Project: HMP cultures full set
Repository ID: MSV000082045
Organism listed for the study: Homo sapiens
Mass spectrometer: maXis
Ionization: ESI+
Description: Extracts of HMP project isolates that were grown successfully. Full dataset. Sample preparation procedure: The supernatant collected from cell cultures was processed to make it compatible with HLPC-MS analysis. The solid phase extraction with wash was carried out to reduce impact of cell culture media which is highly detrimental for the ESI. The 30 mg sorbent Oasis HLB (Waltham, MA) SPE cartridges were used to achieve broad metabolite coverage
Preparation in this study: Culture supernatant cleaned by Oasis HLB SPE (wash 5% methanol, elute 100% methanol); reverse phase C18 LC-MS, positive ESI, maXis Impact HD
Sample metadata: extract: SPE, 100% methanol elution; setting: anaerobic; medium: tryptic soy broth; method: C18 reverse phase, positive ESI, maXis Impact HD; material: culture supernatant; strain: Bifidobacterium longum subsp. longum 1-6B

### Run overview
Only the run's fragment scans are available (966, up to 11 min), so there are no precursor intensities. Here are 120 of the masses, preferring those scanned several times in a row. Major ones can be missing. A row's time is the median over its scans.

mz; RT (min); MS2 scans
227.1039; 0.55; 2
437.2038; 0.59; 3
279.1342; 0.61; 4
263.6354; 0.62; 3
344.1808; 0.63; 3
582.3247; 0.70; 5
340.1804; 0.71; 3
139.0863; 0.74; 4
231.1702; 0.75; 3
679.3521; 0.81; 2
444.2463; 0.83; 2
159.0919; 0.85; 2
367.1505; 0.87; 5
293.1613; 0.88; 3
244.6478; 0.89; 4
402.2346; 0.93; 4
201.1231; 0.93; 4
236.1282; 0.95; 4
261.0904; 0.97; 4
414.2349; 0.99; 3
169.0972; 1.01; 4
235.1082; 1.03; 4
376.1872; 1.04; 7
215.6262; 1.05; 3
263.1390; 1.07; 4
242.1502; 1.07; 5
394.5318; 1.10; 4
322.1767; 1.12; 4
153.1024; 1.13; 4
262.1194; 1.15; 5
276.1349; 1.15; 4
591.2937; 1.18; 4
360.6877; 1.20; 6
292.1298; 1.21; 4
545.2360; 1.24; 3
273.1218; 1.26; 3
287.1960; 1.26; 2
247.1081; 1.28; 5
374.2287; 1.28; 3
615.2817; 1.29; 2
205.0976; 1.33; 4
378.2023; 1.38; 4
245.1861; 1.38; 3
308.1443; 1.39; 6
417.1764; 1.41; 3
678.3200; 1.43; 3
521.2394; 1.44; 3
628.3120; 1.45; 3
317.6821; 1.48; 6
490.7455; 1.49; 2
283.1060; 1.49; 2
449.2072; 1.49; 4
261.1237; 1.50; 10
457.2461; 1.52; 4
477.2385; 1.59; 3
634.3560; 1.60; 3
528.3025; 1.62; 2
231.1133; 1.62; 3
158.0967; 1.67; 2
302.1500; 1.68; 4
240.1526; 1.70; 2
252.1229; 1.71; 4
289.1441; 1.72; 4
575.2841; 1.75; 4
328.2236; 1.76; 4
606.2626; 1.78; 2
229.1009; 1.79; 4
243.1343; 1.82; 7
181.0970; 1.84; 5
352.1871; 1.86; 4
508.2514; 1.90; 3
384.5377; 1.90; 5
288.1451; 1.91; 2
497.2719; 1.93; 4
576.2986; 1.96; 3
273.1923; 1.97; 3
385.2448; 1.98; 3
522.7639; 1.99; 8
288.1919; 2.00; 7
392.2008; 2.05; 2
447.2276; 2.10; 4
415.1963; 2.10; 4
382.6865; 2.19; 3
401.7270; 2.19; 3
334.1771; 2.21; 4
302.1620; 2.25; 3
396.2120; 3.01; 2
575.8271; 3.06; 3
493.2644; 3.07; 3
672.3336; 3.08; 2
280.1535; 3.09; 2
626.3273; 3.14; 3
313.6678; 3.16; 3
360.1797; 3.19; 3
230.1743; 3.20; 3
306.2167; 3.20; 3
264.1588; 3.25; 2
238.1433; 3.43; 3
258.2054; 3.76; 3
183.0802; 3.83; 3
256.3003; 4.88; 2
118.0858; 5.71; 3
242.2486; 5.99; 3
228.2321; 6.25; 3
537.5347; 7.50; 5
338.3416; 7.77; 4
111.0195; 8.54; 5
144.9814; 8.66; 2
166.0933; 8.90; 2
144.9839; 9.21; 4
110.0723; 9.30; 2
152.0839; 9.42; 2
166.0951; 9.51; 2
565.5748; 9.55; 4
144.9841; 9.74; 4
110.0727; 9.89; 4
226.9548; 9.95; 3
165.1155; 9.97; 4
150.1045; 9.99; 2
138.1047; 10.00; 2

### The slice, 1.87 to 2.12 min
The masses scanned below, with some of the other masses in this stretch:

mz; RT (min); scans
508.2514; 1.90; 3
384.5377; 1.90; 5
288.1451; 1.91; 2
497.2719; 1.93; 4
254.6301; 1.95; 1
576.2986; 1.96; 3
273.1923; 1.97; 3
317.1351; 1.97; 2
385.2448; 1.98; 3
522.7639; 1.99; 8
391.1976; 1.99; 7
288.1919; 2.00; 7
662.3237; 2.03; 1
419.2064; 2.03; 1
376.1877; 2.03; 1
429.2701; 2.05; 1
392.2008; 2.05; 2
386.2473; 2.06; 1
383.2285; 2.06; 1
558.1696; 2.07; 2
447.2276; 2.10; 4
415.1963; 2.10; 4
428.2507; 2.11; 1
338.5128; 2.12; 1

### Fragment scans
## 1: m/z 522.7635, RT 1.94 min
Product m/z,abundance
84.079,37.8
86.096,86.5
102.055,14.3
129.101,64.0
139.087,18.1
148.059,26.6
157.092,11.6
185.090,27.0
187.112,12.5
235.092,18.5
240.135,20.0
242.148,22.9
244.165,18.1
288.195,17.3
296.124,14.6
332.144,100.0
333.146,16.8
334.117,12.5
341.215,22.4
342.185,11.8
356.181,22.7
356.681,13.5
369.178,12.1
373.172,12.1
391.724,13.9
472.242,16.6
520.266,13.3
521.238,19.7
Low-mass fragments fit 139.087 C7H11N2O+, 102.055 C4H8NO2+, 86.096 C5H12N+.

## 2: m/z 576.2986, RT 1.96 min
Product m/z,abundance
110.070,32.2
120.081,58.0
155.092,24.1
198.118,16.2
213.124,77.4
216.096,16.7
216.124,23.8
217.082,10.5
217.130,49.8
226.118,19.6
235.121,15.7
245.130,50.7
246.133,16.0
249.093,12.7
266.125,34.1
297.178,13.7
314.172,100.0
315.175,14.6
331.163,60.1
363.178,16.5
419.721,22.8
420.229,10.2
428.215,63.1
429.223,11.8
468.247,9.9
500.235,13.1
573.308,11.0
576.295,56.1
Ion formula probably C28H42N5O8+. This scan alone may not settle the call. Estimated probability 0.55.

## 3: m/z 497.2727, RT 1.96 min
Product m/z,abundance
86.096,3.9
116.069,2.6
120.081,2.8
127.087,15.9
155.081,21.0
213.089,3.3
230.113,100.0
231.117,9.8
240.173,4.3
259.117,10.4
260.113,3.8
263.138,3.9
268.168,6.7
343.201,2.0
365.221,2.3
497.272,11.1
[M+H]+ of C22H36N6O7; a weak lead is CCC(C)C(NC(=O)C1CCCN1C(=O)CN)C(=O)N1CCCC1C(=O)NC(CC(N)=O)C(=O)O or something close to it. Estimated probability 0.52. Class: Polypeptides.

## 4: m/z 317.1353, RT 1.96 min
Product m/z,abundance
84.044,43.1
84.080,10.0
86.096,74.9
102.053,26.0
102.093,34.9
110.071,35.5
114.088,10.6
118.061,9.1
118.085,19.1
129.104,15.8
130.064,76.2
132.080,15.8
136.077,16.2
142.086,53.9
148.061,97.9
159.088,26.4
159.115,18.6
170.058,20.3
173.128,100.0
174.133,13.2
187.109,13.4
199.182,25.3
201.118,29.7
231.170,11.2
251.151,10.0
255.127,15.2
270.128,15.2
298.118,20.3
Likely formula C13H20N2O7 ([M+H]+, ion C13H21N2O7+). This scan alone may not settle the call. Estimated probability 0.77.

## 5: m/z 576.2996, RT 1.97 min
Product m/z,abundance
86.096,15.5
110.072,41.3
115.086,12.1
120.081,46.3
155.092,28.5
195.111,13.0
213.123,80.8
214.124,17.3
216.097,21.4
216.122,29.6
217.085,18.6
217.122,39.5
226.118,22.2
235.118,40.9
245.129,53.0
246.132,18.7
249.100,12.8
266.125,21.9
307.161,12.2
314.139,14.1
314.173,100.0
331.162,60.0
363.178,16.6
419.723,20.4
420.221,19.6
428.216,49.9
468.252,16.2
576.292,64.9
Low-mass fragments fit 120.081 C8H10N+, 115.086 C5H11N2O+, 86.096 C5H12N+.

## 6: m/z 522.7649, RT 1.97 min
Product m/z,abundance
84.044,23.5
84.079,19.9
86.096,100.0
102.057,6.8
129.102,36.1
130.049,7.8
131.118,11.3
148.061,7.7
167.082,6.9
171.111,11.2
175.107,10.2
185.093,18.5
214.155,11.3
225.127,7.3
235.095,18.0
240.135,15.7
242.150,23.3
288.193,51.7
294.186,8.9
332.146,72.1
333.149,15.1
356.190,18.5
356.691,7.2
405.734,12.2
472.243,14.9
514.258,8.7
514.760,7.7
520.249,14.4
Low-mass fragments fit 130.049 C5H8NO3+, 86.096 C5H12N+, 84.044 C4H6NO+.

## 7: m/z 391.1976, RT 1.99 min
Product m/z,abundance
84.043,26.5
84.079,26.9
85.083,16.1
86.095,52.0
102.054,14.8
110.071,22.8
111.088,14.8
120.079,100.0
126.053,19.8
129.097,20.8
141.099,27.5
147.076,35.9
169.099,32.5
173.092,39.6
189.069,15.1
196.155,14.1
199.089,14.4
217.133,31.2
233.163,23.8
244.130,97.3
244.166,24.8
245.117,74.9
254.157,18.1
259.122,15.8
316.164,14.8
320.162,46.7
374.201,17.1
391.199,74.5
Losses from the precursor: C2H5NO2 to 316.164. Ion formula probably C22H28N2NaO3+. This scan alone may not settle the call. Estimated probability 0.54.

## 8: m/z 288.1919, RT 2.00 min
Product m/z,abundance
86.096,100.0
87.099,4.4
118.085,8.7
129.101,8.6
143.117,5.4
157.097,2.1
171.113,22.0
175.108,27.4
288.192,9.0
Peaks explained: 175.108 C7H15N2O3+, 171.113 C8H15N2O2+, 86.096 C5H12N+. [M+H]+ of C13H25N3O4; a weak lead is Ile-Gly-Val, CCC(C)C(N)C(=O)NCC(=O)NC(C(=O)O)C(C)C or something close to it. Estimated probability 0.56.

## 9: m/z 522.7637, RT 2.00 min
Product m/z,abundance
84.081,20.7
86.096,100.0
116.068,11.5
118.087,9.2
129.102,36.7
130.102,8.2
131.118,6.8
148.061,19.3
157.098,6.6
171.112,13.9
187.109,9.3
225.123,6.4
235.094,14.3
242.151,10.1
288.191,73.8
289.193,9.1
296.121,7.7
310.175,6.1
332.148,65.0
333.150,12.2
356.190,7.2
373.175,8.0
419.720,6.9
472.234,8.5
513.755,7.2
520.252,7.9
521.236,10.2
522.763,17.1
Low-mass fragments fit 118.087 C5H12NO2+, 86.096 C5H12N+, 84.081 C5H10N+.

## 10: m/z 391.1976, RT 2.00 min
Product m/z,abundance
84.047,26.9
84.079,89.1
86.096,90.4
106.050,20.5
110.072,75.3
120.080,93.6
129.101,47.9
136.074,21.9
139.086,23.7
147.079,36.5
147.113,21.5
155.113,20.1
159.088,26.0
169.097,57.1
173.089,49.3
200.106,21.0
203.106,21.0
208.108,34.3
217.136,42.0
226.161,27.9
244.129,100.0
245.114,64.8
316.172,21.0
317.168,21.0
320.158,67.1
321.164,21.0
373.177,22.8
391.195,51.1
Ion formula probably C22H28N2NaO3+. This scan alone may not settle the call. Estimated probability 0.55.

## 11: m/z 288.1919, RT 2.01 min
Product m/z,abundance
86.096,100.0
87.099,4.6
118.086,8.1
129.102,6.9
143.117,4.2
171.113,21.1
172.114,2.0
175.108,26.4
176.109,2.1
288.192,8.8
Fragments: 175.108 C7H15N2O3+, 171.113 C8H15N2O2+, 143.117 C7H15N2O+, 129.102 C6H13N2O+, 118.086 C5H12NO2+, 86.096 C5H12N+. [M+H]+ of C13H25N3O4; a weak lead is Ile-Gly-Val, CCC(C)C(N)C(=O)NCC(=O)NC(C(=O)O)C(C)C or something close to it. Estimated probability 0.56.

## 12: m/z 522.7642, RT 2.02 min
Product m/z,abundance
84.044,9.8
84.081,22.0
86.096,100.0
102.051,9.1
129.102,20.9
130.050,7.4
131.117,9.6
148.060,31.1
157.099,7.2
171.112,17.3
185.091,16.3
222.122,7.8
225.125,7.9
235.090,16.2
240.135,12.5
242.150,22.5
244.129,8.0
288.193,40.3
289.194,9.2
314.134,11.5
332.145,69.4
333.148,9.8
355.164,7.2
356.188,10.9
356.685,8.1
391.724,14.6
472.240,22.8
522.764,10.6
Low-mass fragments fit 130.050 C5H8NO3+, 86.096 C5H12N+, 84.081 C5H10N+, 84.044 C4H6NO+.

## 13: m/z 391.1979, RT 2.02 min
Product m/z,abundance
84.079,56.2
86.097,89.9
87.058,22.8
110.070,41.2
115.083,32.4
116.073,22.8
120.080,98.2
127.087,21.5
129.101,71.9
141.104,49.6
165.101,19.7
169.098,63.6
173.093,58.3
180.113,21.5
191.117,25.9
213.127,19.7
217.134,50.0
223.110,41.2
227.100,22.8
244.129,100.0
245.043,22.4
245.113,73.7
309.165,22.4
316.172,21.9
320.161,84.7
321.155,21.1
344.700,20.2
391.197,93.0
Assigned ions: 320.161 C16H22N3O4+, 244.129 C10H18N3O4+, 120.080 C8H10N+, 86.097 C5H12N+. Ion formula probably C19H27N4O5+. Estimated probability 0.72.

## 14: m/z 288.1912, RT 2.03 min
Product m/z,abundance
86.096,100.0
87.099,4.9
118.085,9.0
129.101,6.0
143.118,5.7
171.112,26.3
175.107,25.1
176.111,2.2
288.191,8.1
Assigned product ions: 175.107 C7H15N2O3+, 171.112 C8H15N2O2+, 86.096 C5H12N+. [M+H]+ of C13H25N3O4; a weak lead is Ile-Gly-Val, CCC(C)C(N)C(=O)NCC(=O)NC(C(=O)O)C(C)C or something close to it. Estimated probability 0.56.

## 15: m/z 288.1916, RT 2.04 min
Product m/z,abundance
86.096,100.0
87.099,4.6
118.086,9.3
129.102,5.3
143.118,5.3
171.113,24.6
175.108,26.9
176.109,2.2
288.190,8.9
Fragment formulas: 175.108 C7H15N2O3+, 86.096 C5H12N+. [M+H]+ of C13H25N3O4; a weak lead is Ile-Gly-Val, CCC(C)C(N)C(=O)NCC(=O)NC(C(=O)O)C(C)C or something close to it. Estimated probability 0.56.

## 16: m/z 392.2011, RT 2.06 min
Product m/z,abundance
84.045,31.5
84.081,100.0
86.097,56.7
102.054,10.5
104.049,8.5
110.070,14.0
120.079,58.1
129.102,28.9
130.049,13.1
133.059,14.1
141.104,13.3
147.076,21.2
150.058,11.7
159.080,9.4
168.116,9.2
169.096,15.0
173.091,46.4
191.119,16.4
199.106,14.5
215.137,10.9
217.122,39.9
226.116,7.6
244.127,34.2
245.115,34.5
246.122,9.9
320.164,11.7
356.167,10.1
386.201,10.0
Ion formula probably C19H27N4O5+. What was isolated is the M+1 isotope of that ion. Estimated probability 0.62.

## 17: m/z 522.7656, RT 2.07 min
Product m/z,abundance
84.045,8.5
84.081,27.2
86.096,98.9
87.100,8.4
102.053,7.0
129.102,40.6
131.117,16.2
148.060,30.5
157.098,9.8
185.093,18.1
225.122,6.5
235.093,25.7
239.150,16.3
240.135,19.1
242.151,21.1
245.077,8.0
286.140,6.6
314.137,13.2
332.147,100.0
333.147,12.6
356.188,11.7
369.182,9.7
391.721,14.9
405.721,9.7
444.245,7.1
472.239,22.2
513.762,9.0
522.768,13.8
Low-mass fragments fit 102.053 C4H8NO2+, 86.096 C5H12N+, 84.081 C5H10N+, 84.045 C4H6NO+.

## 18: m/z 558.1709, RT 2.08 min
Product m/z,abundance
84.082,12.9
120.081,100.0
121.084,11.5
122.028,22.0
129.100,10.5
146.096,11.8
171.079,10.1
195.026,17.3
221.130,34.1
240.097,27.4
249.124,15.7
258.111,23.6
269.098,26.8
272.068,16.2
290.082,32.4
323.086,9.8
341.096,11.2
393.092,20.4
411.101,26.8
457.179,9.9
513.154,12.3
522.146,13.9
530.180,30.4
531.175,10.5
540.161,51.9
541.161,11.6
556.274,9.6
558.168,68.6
Losses from the precursor: H2O to 540.161. Assigned product ions: 540.161 C22H30N5O7S2+, 240.097 C10H14N3O4+, 122.028 C3H8NO2S+, 120.081 C8H10N+. Likely formula C22H31N5O8S2 ([M+H]+, ion C22H32N5O8S2+). Estimated probability 0.84.

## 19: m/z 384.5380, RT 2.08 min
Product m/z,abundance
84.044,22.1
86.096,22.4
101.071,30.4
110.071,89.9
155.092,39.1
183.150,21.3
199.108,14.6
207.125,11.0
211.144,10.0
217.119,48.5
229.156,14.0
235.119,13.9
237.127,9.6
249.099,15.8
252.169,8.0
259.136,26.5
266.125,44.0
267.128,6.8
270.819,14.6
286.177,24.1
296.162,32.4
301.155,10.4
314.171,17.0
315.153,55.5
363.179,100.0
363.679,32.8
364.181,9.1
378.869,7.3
Low-mass fragments fit 101.071 C4H9N2O+, 86.096 C5H12N+, 84.044 C4H6NO+.

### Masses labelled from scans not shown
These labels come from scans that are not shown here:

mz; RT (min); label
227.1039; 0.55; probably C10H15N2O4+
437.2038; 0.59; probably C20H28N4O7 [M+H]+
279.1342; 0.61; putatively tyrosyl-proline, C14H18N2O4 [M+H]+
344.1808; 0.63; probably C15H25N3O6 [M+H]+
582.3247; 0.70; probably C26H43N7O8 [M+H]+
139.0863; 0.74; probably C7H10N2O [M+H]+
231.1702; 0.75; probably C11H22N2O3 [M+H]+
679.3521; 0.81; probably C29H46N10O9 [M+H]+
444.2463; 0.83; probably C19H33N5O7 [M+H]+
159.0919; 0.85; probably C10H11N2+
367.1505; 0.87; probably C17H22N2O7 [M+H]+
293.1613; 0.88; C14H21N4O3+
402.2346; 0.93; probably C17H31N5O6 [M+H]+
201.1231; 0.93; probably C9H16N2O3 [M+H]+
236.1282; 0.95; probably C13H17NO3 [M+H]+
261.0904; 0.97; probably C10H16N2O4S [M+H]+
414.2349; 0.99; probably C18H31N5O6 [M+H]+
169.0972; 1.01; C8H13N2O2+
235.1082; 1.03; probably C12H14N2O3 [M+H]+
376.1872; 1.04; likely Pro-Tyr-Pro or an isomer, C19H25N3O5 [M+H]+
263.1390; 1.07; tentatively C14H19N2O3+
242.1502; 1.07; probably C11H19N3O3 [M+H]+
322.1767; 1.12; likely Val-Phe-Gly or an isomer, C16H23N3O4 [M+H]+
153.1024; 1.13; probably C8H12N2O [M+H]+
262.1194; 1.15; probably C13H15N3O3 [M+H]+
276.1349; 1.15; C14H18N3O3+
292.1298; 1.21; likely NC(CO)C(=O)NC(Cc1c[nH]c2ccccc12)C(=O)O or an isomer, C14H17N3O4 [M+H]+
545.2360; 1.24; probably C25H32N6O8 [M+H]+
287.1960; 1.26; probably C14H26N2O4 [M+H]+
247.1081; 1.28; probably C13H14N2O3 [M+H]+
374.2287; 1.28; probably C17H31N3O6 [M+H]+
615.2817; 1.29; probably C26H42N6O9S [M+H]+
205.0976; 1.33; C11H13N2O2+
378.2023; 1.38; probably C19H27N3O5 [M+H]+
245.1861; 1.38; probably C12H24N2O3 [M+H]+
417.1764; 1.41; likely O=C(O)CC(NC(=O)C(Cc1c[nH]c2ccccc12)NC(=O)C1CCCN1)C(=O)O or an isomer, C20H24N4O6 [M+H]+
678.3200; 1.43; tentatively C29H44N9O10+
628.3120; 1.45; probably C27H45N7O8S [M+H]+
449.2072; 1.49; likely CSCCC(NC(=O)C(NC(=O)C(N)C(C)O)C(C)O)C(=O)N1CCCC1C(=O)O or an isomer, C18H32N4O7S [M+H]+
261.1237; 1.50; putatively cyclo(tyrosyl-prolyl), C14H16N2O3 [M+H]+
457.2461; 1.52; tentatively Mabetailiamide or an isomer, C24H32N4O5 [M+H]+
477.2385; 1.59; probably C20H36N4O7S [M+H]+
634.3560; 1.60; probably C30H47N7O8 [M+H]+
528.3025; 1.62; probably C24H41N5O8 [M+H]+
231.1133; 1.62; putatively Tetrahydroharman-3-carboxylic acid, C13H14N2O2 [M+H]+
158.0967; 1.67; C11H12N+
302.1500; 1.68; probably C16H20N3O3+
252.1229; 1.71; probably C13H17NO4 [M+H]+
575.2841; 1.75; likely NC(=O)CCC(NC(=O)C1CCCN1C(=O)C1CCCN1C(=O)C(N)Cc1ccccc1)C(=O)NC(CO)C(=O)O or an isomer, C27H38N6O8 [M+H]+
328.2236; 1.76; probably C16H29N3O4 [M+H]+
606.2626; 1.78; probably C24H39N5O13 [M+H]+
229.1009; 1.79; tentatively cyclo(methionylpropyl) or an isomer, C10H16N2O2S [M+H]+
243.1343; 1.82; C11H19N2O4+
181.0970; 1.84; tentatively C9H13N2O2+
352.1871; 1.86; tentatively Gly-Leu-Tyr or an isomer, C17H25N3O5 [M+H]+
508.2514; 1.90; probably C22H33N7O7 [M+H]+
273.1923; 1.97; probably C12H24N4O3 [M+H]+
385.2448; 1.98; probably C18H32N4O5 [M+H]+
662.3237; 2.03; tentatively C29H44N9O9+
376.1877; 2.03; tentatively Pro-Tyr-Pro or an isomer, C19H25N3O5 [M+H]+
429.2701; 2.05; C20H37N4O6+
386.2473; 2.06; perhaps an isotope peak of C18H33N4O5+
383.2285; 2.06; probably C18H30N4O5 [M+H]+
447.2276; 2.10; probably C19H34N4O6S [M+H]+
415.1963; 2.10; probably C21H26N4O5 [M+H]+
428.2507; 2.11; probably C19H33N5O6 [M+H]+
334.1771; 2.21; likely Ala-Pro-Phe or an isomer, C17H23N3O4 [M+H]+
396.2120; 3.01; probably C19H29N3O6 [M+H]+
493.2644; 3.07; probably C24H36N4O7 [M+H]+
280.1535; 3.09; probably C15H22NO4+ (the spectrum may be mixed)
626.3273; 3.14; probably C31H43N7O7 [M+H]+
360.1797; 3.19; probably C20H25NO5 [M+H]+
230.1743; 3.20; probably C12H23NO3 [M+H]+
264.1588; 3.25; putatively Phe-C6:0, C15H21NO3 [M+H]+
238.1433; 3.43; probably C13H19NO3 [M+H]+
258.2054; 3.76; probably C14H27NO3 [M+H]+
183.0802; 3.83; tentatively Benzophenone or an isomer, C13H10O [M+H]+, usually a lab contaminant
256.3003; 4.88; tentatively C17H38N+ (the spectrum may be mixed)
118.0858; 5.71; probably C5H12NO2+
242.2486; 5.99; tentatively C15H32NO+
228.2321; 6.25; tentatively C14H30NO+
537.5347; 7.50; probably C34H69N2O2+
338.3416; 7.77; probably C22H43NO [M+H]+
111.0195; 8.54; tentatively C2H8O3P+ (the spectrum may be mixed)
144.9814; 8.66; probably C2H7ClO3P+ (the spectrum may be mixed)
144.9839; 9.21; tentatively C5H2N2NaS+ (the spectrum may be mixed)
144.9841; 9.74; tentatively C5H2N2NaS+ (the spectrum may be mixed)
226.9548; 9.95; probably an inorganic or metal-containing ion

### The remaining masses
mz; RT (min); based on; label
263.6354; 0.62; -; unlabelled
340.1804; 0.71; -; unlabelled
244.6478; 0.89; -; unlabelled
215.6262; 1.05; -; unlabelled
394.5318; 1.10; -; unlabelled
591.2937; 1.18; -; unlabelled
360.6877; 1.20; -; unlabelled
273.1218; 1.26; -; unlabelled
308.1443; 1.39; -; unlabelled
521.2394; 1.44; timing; probably [2M+H]+ of the molecule that gives 261.1237 (putatively cyclo(tyrosyl-prolyl))
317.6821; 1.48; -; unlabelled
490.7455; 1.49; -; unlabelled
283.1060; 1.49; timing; probably [M+Na]+ of the molecule that gives 261.1237 (putatively cyclo(tyrosyl-prolyl))
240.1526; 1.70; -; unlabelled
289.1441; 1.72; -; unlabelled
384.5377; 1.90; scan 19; unlabelled
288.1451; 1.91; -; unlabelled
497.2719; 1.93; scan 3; tentatively CCC(C)C(NC(=O)C1CCCN1C(=O)CN)C(=O)N1CCCC1C(=O)NC(CC(N)=O)C(=O)O or an isomer, C22H36N6O7 [M+H]+
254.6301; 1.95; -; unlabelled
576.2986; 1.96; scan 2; tentatively C28H42N5O8+
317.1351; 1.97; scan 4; probably C13H20N2O7 [M+H]+
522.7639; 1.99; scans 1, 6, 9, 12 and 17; unlabelled
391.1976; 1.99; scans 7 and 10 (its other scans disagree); tentatively C22H28N2NaO3+
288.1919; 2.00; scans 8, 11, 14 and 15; tentatively Ile-Gly-Val or an isomer, C13H25N3O4 [M+H]+
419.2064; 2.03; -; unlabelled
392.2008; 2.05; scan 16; perhaps an isotope peak of C19H27N4O5+
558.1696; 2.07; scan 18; probably C22H31N5O8S2 [M+H]+
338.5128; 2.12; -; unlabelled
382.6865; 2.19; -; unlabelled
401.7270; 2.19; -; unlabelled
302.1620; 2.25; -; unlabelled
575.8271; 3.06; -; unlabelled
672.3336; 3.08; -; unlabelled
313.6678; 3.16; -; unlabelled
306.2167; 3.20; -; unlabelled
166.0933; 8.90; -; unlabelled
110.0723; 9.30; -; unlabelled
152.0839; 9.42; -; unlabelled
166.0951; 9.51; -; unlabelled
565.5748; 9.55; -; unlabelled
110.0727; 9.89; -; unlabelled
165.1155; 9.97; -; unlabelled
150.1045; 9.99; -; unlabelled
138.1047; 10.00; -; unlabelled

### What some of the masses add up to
- At 1.50 min, 3 masses probably come from one molecule, putatively cyclo(tyrosyl-prolyl) (C14H16N2O3): 261.1237 [M+H]+, 283.1060 [M+Na]+ and 521.2394 [2M+H]+.